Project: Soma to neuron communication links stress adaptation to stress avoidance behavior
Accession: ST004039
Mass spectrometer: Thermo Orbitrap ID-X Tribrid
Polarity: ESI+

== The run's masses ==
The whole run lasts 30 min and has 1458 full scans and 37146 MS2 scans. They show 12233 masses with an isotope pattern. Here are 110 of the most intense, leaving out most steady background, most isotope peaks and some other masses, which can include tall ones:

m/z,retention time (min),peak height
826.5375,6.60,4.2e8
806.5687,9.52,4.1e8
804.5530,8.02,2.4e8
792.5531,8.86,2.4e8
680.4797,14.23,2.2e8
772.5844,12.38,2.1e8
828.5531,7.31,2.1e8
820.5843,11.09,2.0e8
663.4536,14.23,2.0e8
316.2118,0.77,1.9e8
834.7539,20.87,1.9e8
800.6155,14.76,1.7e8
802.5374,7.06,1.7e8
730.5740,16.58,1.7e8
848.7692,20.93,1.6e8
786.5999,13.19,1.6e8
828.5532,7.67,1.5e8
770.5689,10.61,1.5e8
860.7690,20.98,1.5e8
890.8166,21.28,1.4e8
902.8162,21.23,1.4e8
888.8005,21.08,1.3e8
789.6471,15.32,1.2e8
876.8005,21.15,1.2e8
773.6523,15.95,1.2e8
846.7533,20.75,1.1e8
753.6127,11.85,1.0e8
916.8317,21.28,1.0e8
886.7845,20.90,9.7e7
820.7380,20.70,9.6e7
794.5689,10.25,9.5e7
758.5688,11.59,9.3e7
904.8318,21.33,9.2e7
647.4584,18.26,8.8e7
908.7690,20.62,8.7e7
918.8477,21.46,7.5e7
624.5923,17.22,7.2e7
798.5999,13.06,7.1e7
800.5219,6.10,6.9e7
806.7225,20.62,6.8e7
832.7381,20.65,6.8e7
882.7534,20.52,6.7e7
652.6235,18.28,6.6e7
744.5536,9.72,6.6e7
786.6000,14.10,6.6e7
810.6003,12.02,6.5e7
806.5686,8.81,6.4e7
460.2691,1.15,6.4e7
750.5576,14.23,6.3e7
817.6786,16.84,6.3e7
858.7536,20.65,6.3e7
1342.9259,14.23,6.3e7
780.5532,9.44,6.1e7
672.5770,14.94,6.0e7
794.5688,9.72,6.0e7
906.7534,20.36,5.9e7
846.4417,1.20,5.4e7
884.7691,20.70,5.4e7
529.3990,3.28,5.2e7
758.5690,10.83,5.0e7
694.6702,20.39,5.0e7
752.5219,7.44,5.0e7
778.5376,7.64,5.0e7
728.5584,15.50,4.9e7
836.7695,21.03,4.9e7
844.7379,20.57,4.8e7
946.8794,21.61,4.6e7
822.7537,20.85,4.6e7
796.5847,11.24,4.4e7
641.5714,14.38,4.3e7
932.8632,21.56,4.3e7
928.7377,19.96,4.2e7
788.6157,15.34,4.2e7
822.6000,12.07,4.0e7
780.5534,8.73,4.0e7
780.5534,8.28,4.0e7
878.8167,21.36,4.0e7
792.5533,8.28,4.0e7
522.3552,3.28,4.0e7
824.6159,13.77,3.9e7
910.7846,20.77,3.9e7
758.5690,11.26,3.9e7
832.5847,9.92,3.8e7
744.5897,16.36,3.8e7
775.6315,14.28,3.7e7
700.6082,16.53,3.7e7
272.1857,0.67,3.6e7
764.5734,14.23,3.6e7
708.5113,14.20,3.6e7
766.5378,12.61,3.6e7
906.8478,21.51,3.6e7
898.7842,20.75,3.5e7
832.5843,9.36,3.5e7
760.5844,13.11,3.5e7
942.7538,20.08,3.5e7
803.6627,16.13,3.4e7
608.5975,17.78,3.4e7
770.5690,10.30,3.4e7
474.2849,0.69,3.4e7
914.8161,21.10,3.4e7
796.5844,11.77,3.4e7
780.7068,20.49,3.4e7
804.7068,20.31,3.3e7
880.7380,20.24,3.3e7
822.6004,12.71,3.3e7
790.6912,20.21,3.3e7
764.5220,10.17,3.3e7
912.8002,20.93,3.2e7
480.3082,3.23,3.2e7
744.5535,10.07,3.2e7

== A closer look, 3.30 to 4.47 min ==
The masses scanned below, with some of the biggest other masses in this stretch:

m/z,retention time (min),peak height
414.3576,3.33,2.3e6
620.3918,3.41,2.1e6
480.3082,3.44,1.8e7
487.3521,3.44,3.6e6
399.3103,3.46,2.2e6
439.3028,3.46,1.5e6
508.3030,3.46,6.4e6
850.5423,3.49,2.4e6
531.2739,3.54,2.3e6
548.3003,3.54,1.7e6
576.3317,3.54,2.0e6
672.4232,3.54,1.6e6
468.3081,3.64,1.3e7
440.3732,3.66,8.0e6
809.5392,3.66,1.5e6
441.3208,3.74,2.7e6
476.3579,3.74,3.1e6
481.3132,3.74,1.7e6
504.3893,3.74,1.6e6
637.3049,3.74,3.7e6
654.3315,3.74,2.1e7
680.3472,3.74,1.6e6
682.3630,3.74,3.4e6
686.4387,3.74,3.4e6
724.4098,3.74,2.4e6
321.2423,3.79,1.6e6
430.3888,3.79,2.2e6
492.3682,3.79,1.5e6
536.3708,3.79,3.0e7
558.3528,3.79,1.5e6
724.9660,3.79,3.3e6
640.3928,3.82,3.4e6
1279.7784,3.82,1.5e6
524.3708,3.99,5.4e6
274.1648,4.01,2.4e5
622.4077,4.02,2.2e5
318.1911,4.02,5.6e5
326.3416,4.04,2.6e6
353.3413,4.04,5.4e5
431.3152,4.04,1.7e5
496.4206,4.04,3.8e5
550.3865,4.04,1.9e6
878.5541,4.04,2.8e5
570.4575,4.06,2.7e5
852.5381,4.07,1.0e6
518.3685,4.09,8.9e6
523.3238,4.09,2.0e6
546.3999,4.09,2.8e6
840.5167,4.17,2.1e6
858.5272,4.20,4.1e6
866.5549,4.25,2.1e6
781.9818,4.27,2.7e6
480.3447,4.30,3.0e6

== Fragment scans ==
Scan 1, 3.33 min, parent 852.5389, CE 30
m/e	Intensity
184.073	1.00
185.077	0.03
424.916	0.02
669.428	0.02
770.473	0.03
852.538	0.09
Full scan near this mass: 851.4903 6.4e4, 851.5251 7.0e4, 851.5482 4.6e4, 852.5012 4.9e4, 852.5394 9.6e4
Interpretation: Ion formula probably C46H79NO11P+.
Peak assignments:
852.538 C46H79NO11P+ (precursor)
184.073 C5H15NO4P+

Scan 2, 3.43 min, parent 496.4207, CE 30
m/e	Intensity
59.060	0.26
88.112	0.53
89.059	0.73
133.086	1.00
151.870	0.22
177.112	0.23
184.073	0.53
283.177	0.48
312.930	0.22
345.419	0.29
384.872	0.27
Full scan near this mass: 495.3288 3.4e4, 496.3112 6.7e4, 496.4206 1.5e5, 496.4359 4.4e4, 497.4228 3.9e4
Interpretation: Low-mass fragments fit 133.086 C6H13O3+, 89.059 C4H9O2+, 88.112 C5H14N+, 59.060 C2H7N2+. Possible markers: 133.086 (polyethylene glycol unit), 89.059 (polyethylene glycol unit). Formula: undetermined. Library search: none. The spectrum may be mixed.

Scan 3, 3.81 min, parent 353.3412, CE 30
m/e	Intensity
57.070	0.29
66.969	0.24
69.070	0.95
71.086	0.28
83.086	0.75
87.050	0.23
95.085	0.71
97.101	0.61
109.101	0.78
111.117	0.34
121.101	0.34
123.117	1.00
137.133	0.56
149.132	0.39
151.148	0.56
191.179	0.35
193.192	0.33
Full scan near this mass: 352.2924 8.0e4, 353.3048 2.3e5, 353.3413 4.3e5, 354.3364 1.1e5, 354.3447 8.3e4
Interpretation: C23H45O2+; most likely C23H44O2 as [M+H]+. No structure assigned.
Peak assignments:
191.179 C14H23+
151.148 C11H19+
149.132 C11H17+
123.117 C9H15+
121.101 C9H13+
111.117 C8H15+
109.101 C8H13+
97.101 C7H13+
95.085 C7H11+
83.086 C6H11+
71.086 C5H11+
69.070 C5H9+
57.070 C4H9+

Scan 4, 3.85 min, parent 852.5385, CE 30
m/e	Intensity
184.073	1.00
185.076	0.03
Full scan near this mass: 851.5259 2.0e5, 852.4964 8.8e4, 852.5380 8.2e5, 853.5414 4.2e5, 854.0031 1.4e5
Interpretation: Ion formula probably C46H79NO11P+.
Peak assignments:
184.073 C5H15NO4P+

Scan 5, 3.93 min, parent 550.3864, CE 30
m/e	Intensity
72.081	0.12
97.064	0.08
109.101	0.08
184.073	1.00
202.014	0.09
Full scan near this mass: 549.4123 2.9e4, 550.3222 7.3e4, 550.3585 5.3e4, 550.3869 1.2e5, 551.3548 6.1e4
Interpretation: The ion is C28H57NO7P+. Class: Glycerophospholipids.
Peak assignments:
184.073 C5H15NO4P+
109.101 C8H13+
97.064 C6H9O+
72.081 C4H10N+

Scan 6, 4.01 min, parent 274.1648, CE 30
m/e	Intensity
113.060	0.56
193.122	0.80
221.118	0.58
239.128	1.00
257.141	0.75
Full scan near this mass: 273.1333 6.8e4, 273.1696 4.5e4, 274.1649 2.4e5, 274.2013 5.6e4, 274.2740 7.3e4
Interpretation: The ion is C13H24NO5+.
Peak assignments:
239.128 C13H19O4+ (loss of H2O + NH3)
221.118 C13H17O3+ (loss of 2 H2O + NH3)
193.122 C12H17O2+
113.060 C6H9O2+ (loss of C7H15NO3)

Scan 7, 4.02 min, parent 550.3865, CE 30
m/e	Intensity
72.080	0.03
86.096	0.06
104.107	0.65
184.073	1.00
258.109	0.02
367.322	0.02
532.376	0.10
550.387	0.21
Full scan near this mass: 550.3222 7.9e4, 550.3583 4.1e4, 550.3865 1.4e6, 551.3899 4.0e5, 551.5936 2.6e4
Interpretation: Lipid: LPC 20:1 (C28H56NO7P, [M+H]+). The chain is known only by its carbons and double bonds.
Peak assignments:
550.387 C28H57NO7P+ (precursor)
532.376 C28H55NO6P+ (loss of H2O)
184.073 C5H15NO4P+
104.107 C5H14NO+
86.096 C5H12N+

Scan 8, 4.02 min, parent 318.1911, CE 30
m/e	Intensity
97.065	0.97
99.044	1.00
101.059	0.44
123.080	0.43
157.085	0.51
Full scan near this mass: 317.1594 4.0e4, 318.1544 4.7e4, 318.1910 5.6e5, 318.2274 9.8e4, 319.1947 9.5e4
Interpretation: The ion is C15H28NO6+.
Peak assignments:
157.085 C8H13O3+ (loss of C7H15NO3)
123.080 C8H11O+ (loss of C7H17NO5)
101.059 C5H9O2+
99.044 C5H7O2+
97.065 C6H9O+

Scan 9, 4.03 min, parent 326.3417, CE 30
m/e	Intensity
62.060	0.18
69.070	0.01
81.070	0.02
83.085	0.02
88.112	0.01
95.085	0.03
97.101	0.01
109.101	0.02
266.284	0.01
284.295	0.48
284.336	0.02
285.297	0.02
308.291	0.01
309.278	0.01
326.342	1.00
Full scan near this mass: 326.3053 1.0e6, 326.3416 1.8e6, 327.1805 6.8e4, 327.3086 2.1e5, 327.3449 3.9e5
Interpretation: C21H44NO+; most likely C21H43NO as [M+H]+. No structure assigned.
Ranked candidates for C21H43NO [M+H]+:
N-propan-2-yloctadecanamide, CCCCCCCCCCCCCCCCCC(=O)NC(C)C: 0.21
not listed: 0.79
Peak assignments:
326.342 C21H44NO+ (precursor)
284.295 C18H38NO+ (loss of C3H6)
95.085 C7H11+
62.060 C2H8NO+

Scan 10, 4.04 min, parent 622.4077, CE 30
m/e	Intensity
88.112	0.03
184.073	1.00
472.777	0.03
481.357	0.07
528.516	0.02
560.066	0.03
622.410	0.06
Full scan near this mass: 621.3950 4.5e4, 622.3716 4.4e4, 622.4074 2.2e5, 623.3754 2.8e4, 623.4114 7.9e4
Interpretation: Likely the lipid PC 23:1;O (C31H60NO9P, [M+H]+).
Peak assignments:
622.410 C31H61NO9P+ (precursor)
184.073 C5H15NO4P+

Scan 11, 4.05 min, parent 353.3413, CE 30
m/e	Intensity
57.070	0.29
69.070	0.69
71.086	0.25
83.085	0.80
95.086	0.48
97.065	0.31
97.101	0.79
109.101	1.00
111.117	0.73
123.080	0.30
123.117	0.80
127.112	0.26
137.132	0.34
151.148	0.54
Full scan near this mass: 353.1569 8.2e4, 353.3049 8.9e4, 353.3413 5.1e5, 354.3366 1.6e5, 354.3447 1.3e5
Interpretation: C23H45O2+; most likely C23H44O2 as [M+H]+. No structure assigned.
Peak assignments:
151.148 C11H19+
137.132 C10H17+
127.112 C8H15O+
123.117 C9H15+
123.080 C8H11O+
111.117 C8H15+
109.101 C8H13+
97.101 C7H13+
97.065 C6H9O+
95.086 C7H11+
83.085 C6H11+
71.086 C5H11+
69.070 C5H9+
57.070 C4H9+

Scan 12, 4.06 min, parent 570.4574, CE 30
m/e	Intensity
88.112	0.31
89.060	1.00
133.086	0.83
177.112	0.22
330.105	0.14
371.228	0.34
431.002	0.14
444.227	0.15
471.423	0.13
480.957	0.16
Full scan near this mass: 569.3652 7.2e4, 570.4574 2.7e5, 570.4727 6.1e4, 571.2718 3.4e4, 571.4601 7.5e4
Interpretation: The ion is C29H64NO9+. Class: Organooxygen compounds.
Peak assignments:
371.228 C16H35O9+ (loss of C13H29N)
177.112 C8H17O4+
133.086 C6H13O3+
89.060 C4H9O2+

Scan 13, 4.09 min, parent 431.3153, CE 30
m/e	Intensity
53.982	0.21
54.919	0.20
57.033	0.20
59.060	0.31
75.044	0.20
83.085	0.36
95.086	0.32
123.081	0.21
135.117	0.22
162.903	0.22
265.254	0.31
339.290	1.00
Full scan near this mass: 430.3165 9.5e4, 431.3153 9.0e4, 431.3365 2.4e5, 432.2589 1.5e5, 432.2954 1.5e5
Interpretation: Ion formula probably C27H43O4+. The spectrum may be mixed.

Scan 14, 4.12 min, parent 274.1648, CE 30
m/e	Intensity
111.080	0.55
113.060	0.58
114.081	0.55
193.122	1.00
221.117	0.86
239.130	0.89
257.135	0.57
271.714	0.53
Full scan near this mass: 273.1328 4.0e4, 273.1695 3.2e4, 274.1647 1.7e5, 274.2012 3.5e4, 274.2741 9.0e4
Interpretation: C13H24NO5+; most likely C13H20O5 as [M+NH4]+. No structure assigned.
Peak assignments:
221.117 C13H17O3+ (loss of 2 H2O + NH3)
193.122 C12H17O2+
113.060 C6H9O2+ (loss of C7H15NO3)
111.080 C7H11O+ (loss of C6H13NO4)

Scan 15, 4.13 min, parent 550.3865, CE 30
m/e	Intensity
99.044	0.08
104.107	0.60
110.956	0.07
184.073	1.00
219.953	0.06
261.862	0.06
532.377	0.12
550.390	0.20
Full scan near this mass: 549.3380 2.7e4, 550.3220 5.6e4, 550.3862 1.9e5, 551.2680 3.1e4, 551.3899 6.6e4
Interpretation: Lipid: LPC 20:1 (C28H56NO7P, [M+H]+). Double-bond position and branching are not determined.
Peak assignments:
550.390 C28H57NO7P+ (precursor)
184.073 C5H15NO4P+
104.107 C5H14NO+
99.044 C5H7O2+

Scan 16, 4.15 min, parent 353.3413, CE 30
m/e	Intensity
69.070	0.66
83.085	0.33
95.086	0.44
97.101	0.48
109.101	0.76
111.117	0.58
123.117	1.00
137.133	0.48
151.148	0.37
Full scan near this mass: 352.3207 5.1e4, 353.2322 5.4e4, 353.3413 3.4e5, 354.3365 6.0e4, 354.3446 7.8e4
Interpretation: C23H45O2+; most likely C23H44O2 as [M+H]+. No structure assigned.
Peak assignments:
151.148 C11H19+
137.133 C10H17+
123.117 C9H15+
111.117 C8H15+
109.101 C8H13+
97.101 C7H13+
95.086 C7H11+
83.085 C6H11+
69.070 C5H9+

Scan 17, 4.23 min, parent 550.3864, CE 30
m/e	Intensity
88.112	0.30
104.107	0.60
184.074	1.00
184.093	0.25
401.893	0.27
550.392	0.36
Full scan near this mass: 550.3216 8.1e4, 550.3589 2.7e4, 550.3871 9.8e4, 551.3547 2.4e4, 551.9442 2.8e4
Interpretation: C28H57NO7P+; most likely C28H56NO7P as [M+H]+. No structure assigned. The spectrum may be mixed.
Peak assignments:
550.392 C28H57NO7P+ (precursor)
184.074 C5H15NO4P+
104.107 C5H14NO+
88.112 C5H14N+

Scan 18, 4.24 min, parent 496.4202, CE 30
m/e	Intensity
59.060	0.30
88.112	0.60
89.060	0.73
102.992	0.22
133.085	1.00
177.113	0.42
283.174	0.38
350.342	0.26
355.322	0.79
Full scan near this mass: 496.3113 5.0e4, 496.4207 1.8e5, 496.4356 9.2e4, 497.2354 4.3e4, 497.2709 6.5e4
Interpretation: Ion formula probably C26H58NO7+. The spectrum may be mixed.
Peak assignments:
350.342 C23H44NO+
283.174 C12H27O7+

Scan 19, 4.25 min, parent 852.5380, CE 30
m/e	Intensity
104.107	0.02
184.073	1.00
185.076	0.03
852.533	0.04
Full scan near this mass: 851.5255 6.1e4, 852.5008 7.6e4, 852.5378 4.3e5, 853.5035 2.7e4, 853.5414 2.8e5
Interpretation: Ion formula probably C46H79NO11P+. Class: Glycerophospholipids.
Peak assignments:
852.533 C46H79NO11P+ (precursor)
184.073 C5H15NO4P+

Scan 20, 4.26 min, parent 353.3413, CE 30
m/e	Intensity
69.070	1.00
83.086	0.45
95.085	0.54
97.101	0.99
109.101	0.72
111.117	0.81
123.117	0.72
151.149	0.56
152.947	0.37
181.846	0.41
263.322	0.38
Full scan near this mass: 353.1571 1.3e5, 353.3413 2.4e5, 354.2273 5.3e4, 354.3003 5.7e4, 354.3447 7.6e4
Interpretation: C23H45O2+; most likely C23H44O2 as [M+H]+. No structure assigned. The spectrum may be mixed.
Peak assignments:
151.149 C11H19+
123.117 C9H15+
111.117 C8H15+
109.101 C8H13+
97.101 C7H13+
95.085 C7H11+
83.086 C6H11+
69.070 C5H9+

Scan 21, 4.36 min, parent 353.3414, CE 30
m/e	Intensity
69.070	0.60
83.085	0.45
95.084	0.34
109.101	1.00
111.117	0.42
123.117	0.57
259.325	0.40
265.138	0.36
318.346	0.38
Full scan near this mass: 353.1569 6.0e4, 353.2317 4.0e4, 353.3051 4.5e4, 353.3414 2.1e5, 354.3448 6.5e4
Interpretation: The ion is C23H45O2+.
Peak assignments:
123.117 C9H15+
111.117 C8H15+
109.101 C8H13+
95.084 C7H11+
83.085 C6H11+
69.070 C5H9+

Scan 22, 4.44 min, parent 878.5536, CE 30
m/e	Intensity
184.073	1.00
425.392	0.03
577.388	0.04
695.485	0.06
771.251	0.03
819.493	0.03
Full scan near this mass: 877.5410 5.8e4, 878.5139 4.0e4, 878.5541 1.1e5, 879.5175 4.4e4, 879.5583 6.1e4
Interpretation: Ion formula probably C48H81NO11P+.
Peak assignments:
695.485 C36H72O10P+ (loss of C12H9NO)
577.388 C37H53O5+
184.073 C5H15NO4P+

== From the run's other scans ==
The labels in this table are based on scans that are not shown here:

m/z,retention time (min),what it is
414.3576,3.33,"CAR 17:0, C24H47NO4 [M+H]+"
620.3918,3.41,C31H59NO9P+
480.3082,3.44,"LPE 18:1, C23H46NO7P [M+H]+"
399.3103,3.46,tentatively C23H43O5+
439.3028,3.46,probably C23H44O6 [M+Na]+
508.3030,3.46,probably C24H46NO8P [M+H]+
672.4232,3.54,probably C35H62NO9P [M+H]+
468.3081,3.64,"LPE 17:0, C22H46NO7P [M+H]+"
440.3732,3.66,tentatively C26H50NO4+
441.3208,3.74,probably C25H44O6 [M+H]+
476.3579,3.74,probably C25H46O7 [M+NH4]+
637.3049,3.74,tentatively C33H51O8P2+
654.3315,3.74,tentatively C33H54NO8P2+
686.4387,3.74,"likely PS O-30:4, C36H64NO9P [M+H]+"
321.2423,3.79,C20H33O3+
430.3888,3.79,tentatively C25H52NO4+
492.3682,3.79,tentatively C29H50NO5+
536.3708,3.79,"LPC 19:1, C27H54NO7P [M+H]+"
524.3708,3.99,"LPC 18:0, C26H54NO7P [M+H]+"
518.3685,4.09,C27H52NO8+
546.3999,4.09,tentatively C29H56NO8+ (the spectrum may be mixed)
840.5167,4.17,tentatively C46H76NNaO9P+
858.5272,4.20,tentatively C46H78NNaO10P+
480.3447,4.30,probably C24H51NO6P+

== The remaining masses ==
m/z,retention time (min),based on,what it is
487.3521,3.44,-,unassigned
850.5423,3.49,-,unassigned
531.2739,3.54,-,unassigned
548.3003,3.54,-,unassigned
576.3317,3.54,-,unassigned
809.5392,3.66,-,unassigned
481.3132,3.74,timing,probably [M+Na]+ of the molecule that gives 476.3579 (C25H46O7)
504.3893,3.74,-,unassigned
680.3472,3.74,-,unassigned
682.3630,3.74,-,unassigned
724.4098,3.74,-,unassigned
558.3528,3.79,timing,probably [M+Na]+ of the molecule that gives 536.3708 (LPC 19:1)
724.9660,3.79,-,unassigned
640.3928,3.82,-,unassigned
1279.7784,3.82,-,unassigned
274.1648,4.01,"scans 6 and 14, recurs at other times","probably C13H20O5 [M+NH4]+ (perhaps background, or a peak's tail)"
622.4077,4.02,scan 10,"likely PC 23:1;O, C31H60NO9P [M+H]+"
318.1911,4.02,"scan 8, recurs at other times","C15H28NO6+ (perhaps background, or a peak's tail)"
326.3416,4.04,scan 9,probably C21H43NO [M+H]+
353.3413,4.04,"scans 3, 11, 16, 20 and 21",probably C23H44O2 [M+H]+
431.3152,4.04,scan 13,tentatively C27H43O4+ (the spectrum may be mixed)
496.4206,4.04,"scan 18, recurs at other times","tentatively C26H58NO7+ (the spectrum may be mixed) (perhaps background, or a peak's tail)"
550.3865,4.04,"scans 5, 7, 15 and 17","LPC 20:1, C28H56NO7P [M+H]+"
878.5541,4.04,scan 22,tentatively C48H81NO11P+
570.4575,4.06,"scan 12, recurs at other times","C29H64NO9+ (perhaps background, or a peak's tail)"
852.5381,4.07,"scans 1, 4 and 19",tentatively C46H79NO11P+
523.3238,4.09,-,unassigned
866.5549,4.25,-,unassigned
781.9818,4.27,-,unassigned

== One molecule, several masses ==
- At 3.74 min, 2 masses probably come from one molecule, C25H46O7: 476.3579 [M+NH4]+ and 481.3132 [M+Na]+.
- At 3.79 min, 2 masses probably come from one molecule, LPC 19:1 (C27H54NO7P): 536.3708 [M+H]+ and 558.3528 [M+Na]+.